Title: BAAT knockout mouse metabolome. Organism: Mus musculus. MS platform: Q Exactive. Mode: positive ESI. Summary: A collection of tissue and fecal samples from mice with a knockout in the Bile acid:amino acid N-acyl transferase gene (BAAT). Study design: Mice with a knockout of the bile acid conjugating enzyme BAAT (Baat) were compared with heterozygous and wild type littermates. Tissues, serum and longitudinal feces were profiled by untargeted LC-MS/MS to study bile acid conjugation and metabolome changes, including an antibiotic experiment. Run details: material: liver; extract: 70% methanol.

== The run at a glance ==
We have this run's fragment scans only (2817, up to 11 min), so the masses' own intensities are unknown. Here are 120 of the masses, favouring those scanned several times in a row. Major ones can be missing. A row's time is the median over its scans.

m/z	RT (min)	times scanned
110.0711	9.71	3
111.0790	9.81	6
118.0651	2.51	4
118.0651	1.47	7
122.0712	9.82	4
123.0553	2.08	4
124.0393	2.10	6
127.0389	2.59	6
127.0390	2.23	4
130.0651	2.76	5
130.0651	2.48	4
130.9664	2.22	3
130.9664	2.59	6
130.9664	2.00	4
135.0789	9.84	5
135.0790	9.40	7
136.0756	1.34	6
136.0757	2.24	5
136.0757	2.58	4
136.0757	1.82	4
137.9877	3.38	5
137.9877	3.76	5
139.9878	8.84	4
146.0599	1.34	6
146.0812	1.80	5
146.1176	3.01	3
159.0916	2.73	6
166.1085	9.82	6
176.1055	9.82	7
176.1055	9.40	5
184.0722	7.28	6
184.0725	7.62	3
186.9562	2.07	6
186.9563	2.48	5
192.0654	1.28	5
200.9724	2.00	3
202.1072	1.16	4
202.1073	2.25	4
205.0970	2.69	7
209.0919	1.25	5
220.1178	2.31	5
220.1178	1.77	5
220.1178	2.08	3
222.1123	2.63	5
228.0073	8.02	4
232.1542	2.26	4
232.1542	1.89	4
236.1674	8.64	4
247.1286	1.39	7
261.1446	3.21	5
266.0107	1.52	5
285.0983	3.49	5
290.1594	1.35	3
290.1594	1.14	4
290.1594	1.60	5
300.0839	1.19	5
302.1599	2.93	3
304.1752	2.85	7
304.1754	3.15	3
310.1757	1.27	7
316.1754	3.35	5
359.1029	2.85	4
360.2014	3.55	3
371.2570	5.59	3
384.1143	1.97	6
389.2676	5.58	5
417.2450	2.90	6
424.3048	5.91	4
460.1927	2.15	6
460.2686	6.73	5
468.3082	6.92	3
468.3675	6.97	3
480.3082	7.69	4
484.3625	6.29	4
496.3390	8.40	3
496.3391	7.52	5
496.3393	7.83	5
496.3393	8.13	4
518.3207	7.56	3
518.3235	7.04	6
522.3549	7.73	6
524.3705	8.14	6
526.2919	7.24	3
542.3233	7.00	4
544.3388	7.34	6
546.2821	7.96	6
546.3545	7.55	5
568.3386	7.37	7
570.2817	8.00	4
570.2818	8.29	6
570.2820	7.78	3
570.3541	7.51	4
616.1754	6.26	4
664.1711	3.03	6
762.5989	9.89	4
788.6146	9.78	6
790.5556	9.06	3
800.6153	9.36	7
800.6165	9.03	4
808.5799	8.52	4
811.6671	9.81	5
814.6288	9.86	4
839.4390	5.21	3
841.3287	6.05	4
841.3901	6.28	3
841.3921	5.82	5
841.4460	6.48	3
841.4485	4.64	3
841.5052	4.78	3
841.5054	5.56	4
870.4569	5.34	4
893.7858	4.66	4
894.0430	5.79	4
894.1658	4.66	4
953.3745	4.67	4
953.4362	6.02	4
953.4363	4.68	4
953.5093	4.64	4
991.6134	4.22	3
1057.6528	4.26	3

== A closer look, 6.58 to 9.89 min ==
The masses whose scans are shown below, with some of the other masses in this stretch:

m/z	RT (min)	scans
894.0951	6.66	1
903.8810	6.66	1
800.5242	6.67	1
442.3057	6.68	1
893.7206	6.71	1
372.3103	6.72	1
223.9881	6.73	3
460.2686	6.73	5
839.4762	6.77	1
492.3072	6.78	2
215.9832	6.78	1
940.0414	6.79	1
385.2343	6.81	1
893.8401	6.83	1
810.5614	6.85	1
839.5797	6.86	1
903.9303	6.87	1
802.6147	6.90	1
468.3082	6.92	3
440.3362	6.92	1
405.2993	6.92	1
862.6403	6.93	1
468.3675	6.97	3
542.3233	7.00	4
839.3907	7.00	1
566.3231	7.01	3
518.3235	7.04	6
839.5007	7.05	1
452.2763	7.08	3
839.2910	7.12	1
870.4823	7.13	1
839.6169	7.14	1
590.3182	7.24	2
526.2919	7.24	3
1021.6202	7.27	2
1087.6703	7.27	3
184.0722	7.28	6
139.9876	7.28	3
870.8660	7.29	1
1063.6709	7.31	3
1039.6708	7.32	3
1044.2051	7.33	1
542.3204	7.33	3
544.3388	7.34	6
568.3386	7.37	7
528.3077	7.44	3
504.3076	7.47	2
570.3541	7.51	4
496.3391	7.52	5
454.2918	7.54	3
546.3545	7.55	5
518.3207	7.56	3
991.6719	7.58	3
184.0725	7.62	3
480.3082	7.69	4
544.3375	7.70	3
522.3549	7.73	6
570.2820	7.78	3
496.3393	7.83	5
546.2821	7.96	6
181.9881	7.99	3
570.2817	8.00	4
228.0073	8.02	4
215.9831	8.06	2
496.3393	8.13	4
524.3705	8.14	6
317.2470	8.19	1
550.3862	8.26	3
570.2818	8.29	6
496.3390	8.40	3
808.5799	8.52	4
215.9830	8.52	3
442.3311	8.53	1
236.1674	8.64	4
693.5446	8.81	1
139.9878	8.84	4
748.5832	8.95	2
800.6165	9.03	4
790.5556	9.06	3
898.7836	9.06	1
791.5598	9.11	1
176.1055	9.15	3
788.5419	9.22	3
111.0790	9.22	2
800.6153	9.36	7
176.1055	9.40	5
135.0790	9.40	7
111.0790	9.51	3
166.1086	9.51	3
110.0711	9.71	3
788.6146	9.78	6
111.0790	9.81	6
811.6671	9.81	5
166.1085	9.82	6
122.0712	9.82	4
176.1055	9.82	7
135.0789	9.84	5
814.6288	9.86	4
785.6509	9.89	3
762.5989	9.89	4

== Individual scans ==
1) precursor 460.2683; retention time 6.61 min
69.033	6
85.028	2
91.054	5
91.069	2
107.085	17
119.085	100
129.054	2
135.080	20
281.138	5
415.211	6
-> Best ion formula, uncertain: C26H38NO6+. This scan alone may not settle the call. (p = 0.65).
Fragment ions: 69.033 = C4H5O+; 91.054 = C7H7+; 107.085 = C8H11+; 119.085 = C9H11+; 135.080 = C9H11O+; 281.138 = C15H21O5+; 415.211 = C24H31O6+ loss of C2H7N

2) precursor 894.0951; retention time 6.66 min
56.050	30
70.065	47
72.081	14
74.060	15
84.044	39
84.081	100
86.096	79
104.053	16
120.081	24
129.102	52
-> Low-mass fragments fit 86.096 C5H12N+, 84.081 C5H10N+, 84.044 C4H6NO+, 74.060 C3H8NO+, 72.081 C4H10N+, 70.065 C4H8N+, 56.050 C3H6N+. Possible markers: 86.096 (leucine or isoleucine immonium), 84.081 (lysine or pipecolate immonium), 84.044 (glutamate or glutamine fragment). Formula: undetermined. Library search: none.

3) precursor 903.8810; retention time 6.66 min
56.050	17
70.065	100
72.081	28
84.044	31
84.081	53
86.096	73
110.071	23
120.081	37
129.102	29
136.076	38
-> Low-mass fragments fit 110.071 C5H8N3+, 86.096 C5H12N+, 84.081 C5H10N+, 84.044 C4H6NO+, 72.081 C4H10N+, 70.065 C4H8N+, 56.050 C3H6N+. Possible markers: 110.071 (histidine immonium), 86.096 (leucine or isoleucine immonium), 84.081 (lysine or pipecolate immonium). Formula: undetermined. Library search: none.

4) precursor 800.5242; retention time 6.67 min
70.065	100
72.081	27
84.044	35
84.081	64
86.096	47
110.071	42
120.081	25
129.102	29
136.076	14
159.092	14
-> Low-mass fragments fit 159.092 C10H11N2+, 110.071 C5H8N3+, 86.096 C5H12N+, 84.081 C5H10N+, 84.044 C4H6NO+, 72.081 C4H10N+, 70.065 C4H8N+. Possible markers: 110.071 (histidine immonium), 86.096 (leucine or isoleucine immonium), 84.081 (lysine or pipecolate immonium). Formula: undetermined. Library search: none.

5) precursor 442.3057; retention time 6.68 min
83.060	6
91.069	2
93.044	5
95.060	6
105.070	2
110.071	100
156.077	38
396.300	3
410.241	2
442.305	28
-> Tentatively the lipid FA 20:4 amide of histidine (C26H39N3O3, [M+H]+). (p = 0.58).
Fragment ions: 83.060 = C4H7N2+; 93.044 = C5H5N2+; 95.060 = C5H7N2+; 110.071 = C5H8N3+; 156.077 = C6H10N3O2+; 442.305 = C26H40N3O3+ (precursor)

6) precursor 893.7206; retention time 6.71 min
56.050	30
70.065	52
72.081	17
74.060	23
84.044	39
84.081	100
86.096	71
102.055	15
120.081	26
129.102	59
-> Low-mass fragments fit 102.055 C4H8NO2+, 86.096 C5H12N+, 84.081 C5H10N+, 84.044 C4H6NO+, 74.060 C3H8NO+, 72.081 C4H10N+, 70.065 C4H8N+, 56.050 C3H6N+. Possible markers: 86.096 (leucine or isoleucine immonium), 84.081 (lysine or pipecolate immonium), 84.044 (glutamate or glutamine fragment). Formula: undetermined. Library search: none.

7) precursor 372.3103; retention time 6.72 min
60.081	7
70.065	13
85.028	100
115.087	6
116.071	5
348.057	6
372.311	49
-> Best ion formula, uncertain: C21H42NO4+. (p = 0.87).
Fragment ions: 60.081 = C3H10N+; 70.065 = C4H8N+; 85.028 = C4H5O2+; 116.071 = C5H10NO2+; 372.311 = C21H42NO4+ (precursor)

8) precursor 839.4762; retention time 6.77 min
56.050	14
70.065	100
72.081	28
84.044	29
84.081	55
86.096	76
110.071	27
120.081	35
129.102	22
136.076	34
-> Low-mass fragments fit 110.071 C5H8N3+, 86.096 C5H12N+, 84.081 C5H10N+, 84.044 C4H6NO+, 72.081 C4H10N+, 70.065 C4H8N+, 56.050 C3H6N+. Possible markers: 110.071 (histidine immonium), 86.096 (leucine or isoleucine immonium), 84.081 (lysine or pipecolate immonium). Formula: undetermined. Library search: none.

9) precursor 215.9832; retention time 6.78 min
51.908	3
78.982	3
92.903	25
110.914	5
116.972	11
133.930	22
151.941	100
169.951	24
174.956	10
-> Likely inorganic or metal-containing ion. (p = 0.80)

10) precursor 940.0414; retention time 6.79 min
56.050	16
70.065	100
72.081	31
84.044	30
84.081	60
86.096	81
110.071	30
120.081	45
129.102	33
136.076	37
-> Low-mass fragments fit 110.071 C5H8N3+, 86.096 C5H12N+, 84.081 C5H10N+, 84.044 C4H6NO+, 72.081 C4H10N+, 70.065 C4H8N+, 56.050 C3H6N+. Possible markers: 110.071 (histidine immonium), 86.096 (leucine or isoleucine immonium), 84.081 (lysine or pipecolate immonium). Formula: undetermined. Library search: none.

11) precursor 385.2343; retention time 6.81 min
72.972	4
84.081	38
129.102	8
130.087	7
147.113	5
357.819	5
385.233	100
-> Low-mass fragments fit 147.113 C6H15N2O2+, 130.087 C6H12NO2+, 84.081 C5H10N+. Possible markers: 84.081 (lysine or pipecolate immonium). Formula candidates: C20H29N6O2+ 0.24. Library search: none.

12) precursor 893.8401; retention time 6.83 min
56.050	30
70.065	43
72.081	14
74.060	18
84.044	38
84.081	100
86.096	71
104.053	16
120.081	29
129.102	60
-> Low-mass fragments fit 86.096 C5H12N+, 84.081 C5H10N+, 84.044 C4H6NO+, 74.060 C3H8NO+, 72.081 C4H10N+, 70.065 C4H8N+, 56.050 C3H6N+. Possible markers: 86.096 (leucine or isoleucine immonium), 84.081 (lysine or pipecolate immonium), 84.044 (glutamate or glutamine fragment). Formula: undetermined. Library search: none.

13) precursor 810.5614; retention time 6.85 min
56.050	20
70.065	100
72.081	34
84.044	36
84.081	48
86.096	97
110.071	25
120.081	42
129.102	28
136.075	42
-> Low-mass fragments fit 110.071 C5H8N3+, 86.096 C5H12N+, 84.081 C5H10N+, 84.044 C4H6NO+, 72.081 C4H10N+, 70.065 C4H8N+, 56.050 C3H6N+. Possible markers: 110.071 (histidine immonium), 86.096 (leucine or isoleucine immonium), 84.081 (lysine or pipecolate immonium). Formula: undetermined. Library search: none.

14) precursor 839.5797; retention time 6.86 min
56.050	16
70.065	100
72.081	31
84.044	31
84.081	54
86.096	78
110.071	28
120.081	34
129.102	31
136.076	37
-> Low-mass fragments fit 110.071 C5H8N3+, 86.096 C5H12N+, 84.081 C5H10N+, 84.044 C4H6NO+, 72.081 C4H10N+, 70.065 C4H8N+, 56.050 C3H6N+. Possible markers: 110.071 (histidine immonium), 86.096 (leucine or isoleucine immonium), 84.081 (lysine or pipecolate immonium). Formula: undetermined. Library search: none.

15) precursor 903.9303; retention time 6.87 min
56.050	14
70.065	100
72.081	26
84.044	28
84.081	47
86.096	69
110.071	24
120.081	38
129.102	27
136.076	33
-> Low-mass fragments fit 110.071 C5H8N3+, 86.096 C5H12N+, 84.081 C5H10N+, 84.044 C4H6NO+, 72.081 C4H10N+, 70.065 C4H8N+, 56.050 C3H6N+. Possible markers: 110.071 (histidine immonium), 86.096 (leucine or isoleucine immonium), 84.081 (lysine or pipecolate immonium). Formula: undetermined. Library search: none.

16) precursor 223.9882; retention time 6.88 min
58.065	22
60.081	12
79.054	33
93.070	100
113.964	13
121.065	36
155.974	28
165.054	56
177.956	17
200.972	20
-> Likely inorganic or metal-containing ion. This scan alone may not settle the call. (p = 0.78)

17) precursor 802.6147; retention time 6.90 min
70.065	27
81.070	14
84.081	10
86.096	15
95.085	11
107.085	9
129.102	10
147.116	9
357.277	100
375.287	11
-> Low-mass fragments fit 147.116 C11H15+, 107.085 C8H11+, 95.085 C7H11+, 86.096 C5H12N+, 84.081 C5H10N+, 81.070 C6H9+, 70.065 C4H8N+. Possible markers: 86.096 (leucine or isoleucine immonium), 70.065 (proline immonium). Formula: undetermined. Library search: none.

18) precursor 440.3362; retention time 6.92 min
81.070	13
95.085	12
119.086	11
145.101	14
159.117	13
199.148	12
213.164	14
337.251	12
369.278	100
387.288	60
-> Cholic Acid, Methyl Ester, COC(=O)CCC(C)C1CCC2C3C(O)CC4CC(O)CCC4(C)C3CC(O)C12C or a close isomer (C25H42O5, [M+NH4]+). (p = 0.93).
Structure candidates for C25H42O5 [M+NH4]+, most likely first: Cholic Acid, Methyl Ester, COC(=O)CCC(C)C1CCC2C3C(O)CC4CC(O)CCC4(C)C3CC(O)C12C, p=28%; CC(CC(C)C1CCC2C3C(O)CC4CC(O)CCC4(C)C3CC(O)C12C)C(=O)O, p=6%; COC(=O)CCC(C)C1CC(O)C2C3C(O)CC4CC(O)CCC4(C)C3CCC12C, p=3%; none of these, p=63%
Fragment ions: 81.070 = C6H9+; 95.085 = C7H11+; 119.086 = C9H11+; 145.101 = C11H13+; 159.117 = C12H15+; 199.148 = C15H19+; 213.164 = C16H21+; 337.251 = C24H33O+; 369.278 = C25H37O2+; 387.288 = C25H39O3+ loss of 2 H2O + NH3

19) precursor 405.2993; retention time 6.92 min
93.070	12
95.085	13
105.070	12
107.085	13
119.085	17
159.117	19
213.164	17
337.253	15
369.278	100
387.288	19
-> Comes out with scan 18, and the two masses fit one molecule, C25H42O5, as [M+NH4]+ there and [M+H-H2O]+ here. So this ion is probably C25H41O4+.
Fragment ions: 93.070 = C7H9+; 95.085 = C7H11+; 105.070 = C8H9+; 107.085 = C8H11+; 119.085 = C9H11+; 159.117 = C12H15+; 213.164 = C16H21+; 337.253 = C24H33O+; 369.278 = C25H37O2+ loss of 2 H2O; 387.288 = C25H39O3+ loss of H2O

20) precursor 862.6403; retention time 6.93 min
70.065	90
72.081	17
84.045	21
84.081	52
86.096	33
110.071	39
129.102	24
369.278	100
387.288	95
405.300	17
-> Comes out with scan 18, and the two masses fit one molecule, C25H42O5, as [M+NH4]+ there and [2M+NH4]+ here. That would make the ion C50H88NO10+.
Fragment ions: 70.065 = C4H8N+; 72.081 = C4H10N+; 84.045 = C4H6NO+; 84.081 = C5H10N+; 86.096 = C5H12N+; 369.278 = C25H37O2+; 387.288 = C25H39O3+; 405.300 = C25H41O4+

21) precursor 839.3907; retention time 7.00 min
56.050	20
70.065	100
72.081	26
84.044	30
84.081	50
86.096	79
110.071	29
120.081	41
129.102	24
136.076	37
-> Low-mass fragments fit 110.071 C5H8N3+, 86.096 C5H12N+, 84.081 C5H10N+, 84.044 C4H6NO+, 72.081 C4H10N+, 70.065 C4H8N+, 56.050 C3H6N+. Possible markers: 110.071 (histidine immonium), 86.096 (leucine or isoleucine immonium), 84.081 (lysine or pipecolate immonium). Formula: undetermined. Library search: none.

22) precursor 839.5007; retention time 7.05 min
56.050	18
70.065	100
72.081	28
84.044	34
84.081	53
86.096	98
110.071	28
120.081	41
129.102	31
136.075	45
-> Low-mass fragments fit 110.071 C5H8N3+, 86.096 C5H12N+, 84.081 C5H10N+, 84.044 C4H6NO+, 72.081 C4H10N+, 70.065 C4H8N+, 56.050 C3H6N+. Possible markers: 110.071 (histidine immonium), 86.096 (leucine or isoleucine immonium), 84.081 (lysine or pipecolate immonium). Formula: undetermined. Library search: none.

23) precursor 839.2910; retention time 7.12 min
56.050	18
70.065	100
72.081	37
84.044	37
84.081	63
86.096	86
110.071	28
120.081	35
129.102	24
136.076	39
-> Low-mass fragments fit 110.071 C5H8N3+, 86.096 C5H12N+, 84.081 C5H10N+, 84.044 C4H6NO+, 72.081 C4H10N+, 70.065 C4H8N+, 56.050 C3H6N+. Possible markers: 110.071 (histidine immonium), 86.096 (leucine or isoleucine immonium), 84.081 (lysine or pipecolate immonium). Formula: undetermined. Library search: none.

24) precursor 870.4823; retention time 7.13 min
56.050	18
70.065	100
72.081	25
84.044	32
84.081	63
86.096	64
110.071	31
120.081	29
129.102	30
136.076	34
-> Low-mass fragments fit 110.071 C5H8N3+, 86.096 C5H12N+, 84.081 C5H10N+, 84.044 C4H6NO+, 72.081 C4H10N+, 70.065 C4H8N+, 56.050 C3H6N+. Possible markers: 110.071 (histidine immonium), 84.081 (lysine or pipecolate immonium), 84.044 (glutamate or glutamine fragment). Formula: undetermined. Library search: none.

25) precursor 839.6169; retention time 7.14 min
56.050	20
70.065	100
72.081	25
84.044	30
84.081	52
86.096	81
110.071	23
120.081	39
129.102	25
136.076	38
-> Low-mass fragments fit 110.071 C5H8N3+, 86.096 C5H12N+, 84.081 C5H10N+, 84.044 C4H6NO+, 72.081 C4H10N+, 70.065 C4H8N+, 56.050 C3H6N+. Possible markers: 110.071 (histidine immonium), 86.096 (leucine or isoleucine immonium), 84.081 (lysine or pipecolate immonium). Formula: undetermined. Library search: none.

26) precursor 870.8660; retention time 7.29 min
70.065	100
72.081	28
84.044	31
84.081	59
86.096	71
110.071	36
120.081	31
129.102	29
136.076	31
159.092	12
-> Low-mass fragments fit 159.092 C10H11N2+, 110.071 C5H8N3+, 86.096 C5H12N+, 84.081 C5H10N+, 84.044 C4H6NO+, 72.081 C4H10N+, 70.065 C4H8N+. Possible markers: 110.071 (histidine immonium), 86.096 (leucine or isoleucine immonium), 84.081 (lysine or pipecolate immonium). Formula: undetermined. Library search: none.

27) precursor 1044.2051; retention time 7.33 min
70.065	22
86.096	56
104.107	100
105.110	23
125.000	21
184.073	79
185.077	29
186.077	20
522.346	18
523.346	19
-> Low-mass fragments fit 104.107 C5H14NO+, 86.096 C5H12N+, 70.065 C4H8N+. Possible markers: 104.107 (choline), 70.065 (proline immonium). Formula: undetermined. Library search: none.

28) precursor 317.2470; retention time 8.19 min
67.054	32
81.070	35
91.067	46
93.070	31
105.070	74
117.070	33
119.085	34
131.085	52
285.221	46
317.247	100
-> The ion is C21H33O2+. (p = 1.00).
Fragment ions: 67.054 = C5H7+; 81.070 = C6H9+; 93.070 = C7H9+; 105.070 = C8H9+; 117.070 = C9H9+; 119.085 = C9H11+; 131.085 = C10H11+; 285.221 = C20H29O+ loss of CH4O; 317.247 = C21H33O2+ (precursor)

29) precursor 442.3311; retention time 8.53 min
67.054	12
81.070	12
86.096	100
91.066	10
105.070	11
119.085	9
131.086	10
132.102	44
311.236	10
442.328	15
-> Ion C28H44NO3+, likely [M+H]+ of C28H43NO3; structure open. (p = 0.93). Likely class: Carboxylic acids and derivatives.
Fragment ions: 67.054 = C5H7+; 81.070 = C6H9+; 86.096 = C5H12N+; 105.070 = C8H9+; 119.085 = C9H11+; 131.086 = C10H11+; 132.102 = C6H14NO2+; 311.236 = C22H31O+; 442.328 = C28H44NO3+ (precursor)

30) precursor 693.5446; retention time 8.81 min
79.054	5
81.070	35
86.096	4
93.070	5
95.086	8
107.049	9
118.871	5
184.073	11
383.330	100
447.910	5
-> Formula candidates: C45H73O5+ 0.72. If right, neutral C45H72O5, [M+H]+. Assuming C45H73O5+: assigned product ions: 383.330 C27H43O+, 107.049 C7H7O+, 95.086 C7H11+, 93.070 C7H9+, 81.070 C6H9+, 79.054 C6H7+. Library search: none.

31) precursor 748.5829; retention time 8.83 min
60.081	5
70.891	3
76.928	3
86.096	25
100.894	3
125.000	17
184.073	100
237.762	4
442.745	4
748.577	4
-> PC 33:0, C41H82NO8P, [M+H]+; phosphatidylcholine by its class-specific fragments.
Fragment ions: 60.081 = C3H10N+; 86.096 = C5H12N+; 125.000 = C2H6O4P+; 184.073 = C5H15NO4P+; 748.577 = C41H83NO8P+ (precursor)

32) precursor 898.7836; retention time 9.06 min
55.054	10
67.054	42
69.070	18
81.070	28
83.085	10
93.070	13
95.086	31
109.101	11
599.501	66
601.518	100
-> Level 3: TG 54:5 | C57H100O6 | [M+NH4]+.
Fragment ions: 55.054 = C4H7+; 67.054 = C5H7+; 69.070 = C5H9+; 81.070 = C6H9+; 83.085 = C6H11+; 93.070 = C7H9+; 95.086 = C7H11+; 109.101 = C8H13+; 599.501 = C39H67O4+; 601.518 = C39H69O4+

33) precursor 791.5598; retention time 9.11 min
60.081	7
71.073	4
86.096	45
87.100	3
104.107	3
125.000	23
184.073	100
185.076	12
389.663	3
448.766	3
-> Best ion formula, uncertain: C42H81NO10P+. What was isolated is the M+1 isotope of that ion. (p = 0.52)

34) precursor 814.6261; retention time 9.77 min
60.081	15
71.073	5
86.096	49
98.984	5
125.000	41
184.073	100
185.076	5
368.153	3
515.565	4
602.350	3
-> Low-mass fragments fit 86.096 C5H12N+, 60.081 C3H10N+. Formula: undetermined. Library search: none.

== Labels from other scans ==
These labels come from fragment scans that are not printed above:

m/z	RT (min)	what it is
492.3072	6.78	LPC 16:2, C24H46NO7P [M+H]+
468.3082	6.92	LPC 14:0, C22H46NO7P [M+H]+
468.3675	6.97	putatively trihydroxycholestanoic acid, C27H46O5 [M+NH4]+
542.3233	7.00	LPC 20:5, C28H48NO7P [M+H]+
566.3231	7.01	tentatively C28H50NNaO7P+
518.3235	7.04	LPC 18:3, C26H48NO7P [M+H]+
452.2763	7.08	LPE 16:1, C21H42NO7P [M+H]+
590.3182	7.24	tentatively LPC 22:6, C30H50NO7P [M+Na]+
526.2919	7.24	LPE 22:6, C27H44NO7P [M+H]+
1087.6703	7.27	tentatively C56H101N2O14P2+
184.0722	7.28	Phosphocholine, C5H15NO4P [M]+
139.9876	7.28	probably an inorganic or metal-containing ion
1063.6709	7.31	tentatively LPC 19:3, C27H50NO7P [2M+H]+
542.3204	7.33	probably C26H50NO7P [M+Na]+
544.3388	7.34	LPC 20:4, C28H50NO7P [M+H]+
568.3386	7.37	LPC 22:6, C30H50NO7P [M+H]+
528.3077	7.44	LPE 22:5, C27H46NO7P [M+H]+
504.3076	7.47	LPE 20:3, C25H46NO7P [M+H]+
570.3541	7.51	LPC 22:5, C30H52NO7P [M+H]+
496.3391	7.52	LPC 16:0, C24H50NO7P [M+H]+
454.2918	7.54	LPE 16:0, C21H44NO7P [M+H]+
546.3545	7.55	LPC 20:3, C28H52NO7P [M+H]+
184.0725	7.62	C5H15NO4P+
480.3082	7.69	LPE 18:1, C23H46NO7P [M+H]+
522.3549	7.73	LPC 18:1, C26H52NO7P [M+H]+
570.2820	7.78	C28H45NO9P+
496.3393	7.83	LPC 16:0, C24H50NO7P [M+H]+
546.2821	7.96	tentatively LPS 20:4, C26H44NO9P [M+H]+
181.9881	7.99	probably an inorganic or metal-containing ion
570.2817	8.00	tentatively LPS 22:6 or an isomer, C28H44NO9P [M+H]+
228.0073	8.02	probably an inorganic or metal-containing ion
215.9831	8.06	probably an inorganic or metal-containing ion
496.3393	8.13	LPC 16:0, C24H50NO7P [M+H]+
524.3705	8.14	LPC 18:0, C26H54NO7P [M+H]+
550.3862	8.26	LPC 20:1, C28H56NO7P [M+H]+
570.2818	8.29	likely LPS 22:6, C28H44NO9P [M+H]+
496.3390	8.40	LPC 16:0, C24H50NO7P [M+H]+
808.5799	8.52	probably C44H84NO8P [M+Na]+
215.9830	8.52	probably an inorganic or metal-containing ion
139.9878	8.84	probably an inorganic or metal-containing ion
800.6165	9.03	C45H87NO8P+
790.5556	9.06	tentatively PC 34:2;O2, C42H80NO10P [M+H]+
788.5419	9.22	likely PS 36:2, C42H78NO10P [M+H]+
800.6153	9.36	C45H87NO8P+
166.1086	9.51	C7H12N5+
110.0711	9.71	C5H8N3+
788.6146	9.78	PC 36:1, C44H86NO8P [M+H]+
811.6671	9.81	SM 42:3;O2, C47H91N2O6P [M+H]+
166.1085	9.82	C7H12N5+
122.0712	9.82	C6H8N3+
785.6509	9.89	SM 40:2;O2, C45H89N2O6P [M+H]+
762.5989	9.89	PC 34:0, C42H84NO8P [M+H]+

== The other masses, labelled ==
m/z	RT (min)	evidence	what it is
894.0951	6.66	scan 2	unknown
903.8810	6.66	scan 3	unknown
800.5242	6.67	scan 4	unknown
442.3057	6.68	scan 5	tentatively FA 20:4 amide of histidine, C26H39N3O3 [M+H]+
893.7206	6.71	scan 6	unknown
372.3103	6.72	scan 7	tentatively C21H42NO4+
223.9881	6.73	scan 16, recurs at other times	probably an inorganic or metal-containing ion (perhaps background, or a peak's tail)
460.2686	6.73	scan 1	tentatively C26H38NO6+
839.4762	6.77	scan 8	unknown
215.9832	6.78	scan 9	probably an inorganic or metal-containing ion
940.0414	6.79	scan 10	unknown
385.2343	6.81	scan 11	unknown
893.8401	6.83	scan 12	unknown
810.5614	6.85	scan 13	unknown
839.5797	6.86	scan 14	unknown
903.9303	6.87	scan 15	unknown
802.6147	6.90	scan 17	unknown
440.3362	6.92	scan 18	Cholic Acid, Methyl Ester or an isomer, C25H42O5 [M+NH4]+
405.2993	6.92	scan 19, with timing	probably [M+H-H2O]+ of the molecule that gives 440.3362 (Cholic Acid, Methyl Ester or an isomer)
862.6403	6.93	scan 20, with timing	probably [2M+NH4]+ of the molecule that gives 440.3362 (Cholic Acid, Methyl Ester or an isomer)
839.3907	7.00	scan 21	unknown
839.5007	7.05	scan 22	unknown
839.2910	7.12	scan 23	unknown
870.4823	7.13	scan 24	unknown
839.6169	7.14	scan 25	unknown
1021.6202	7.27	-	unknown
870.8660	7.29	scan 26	unknown
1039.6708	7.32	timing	probably [2M+H]+ of the molecule that gives 542.3204 (C26H50NO7P)
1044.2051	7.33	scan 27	unknown
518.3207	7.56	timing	probably [M+Na]+ of the molecule that gives 496.3391 (LPC 16:0)
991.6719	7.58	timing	probably [2M+H]+ of the molecule that gives 496.3391 (LPC 16:0)
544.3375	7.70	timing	probably [M+Na]+ of the molecule that gives 522.3549 (LPC 18:1)
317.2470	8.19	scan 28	C21H33O2+
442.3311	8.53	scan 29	probably C28H43NO3 [M+H]+
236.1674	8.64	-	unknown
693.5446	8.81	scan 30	unknown
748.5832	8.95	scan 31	PC 33:0, C41H82NO8P [M+H]+
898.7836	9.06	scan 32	TG 54:5, C57H100O6 [M+NH4]+
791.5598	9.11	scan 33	perhaps an isotope peak of C42H81NO10P+
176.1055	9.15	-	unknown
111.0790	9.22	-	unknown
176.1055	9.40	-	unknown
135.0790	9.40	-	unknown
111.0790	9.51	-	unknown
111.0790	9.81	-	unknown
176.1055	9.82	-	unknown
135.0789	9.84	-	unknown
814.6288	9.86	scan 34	unknown

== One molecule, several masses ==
- At 6.92 min, 3 masses probably come from one molecule, Cholic Acid, Methyl Ester or an isomer (C25H42O5): 440.3362 [M+NH4]+, 405.2993 [M+H-H2O]+ and 862.6403 [2M+NH4]+.
- At 7.33 min, 2 masses probably come from one molecule, C26H50NO7P: 542.3204 [M+Na]+ and 1039.6708 [2M+H]+.
- At 7.52 min, 3 masses probably come from one molecule, LPC 16:0 (C24H50NO7P): 496.3391 [M+H]+, 518.3207 [M+Na]+ and 991.6719 [2M+H]+.
- At 7.73 min, 2 masses probably come from one molecule, LPC 18:1 (C26H52NO7P): 522.3549 [M+H]+ and 544.3375 [M+Na]+.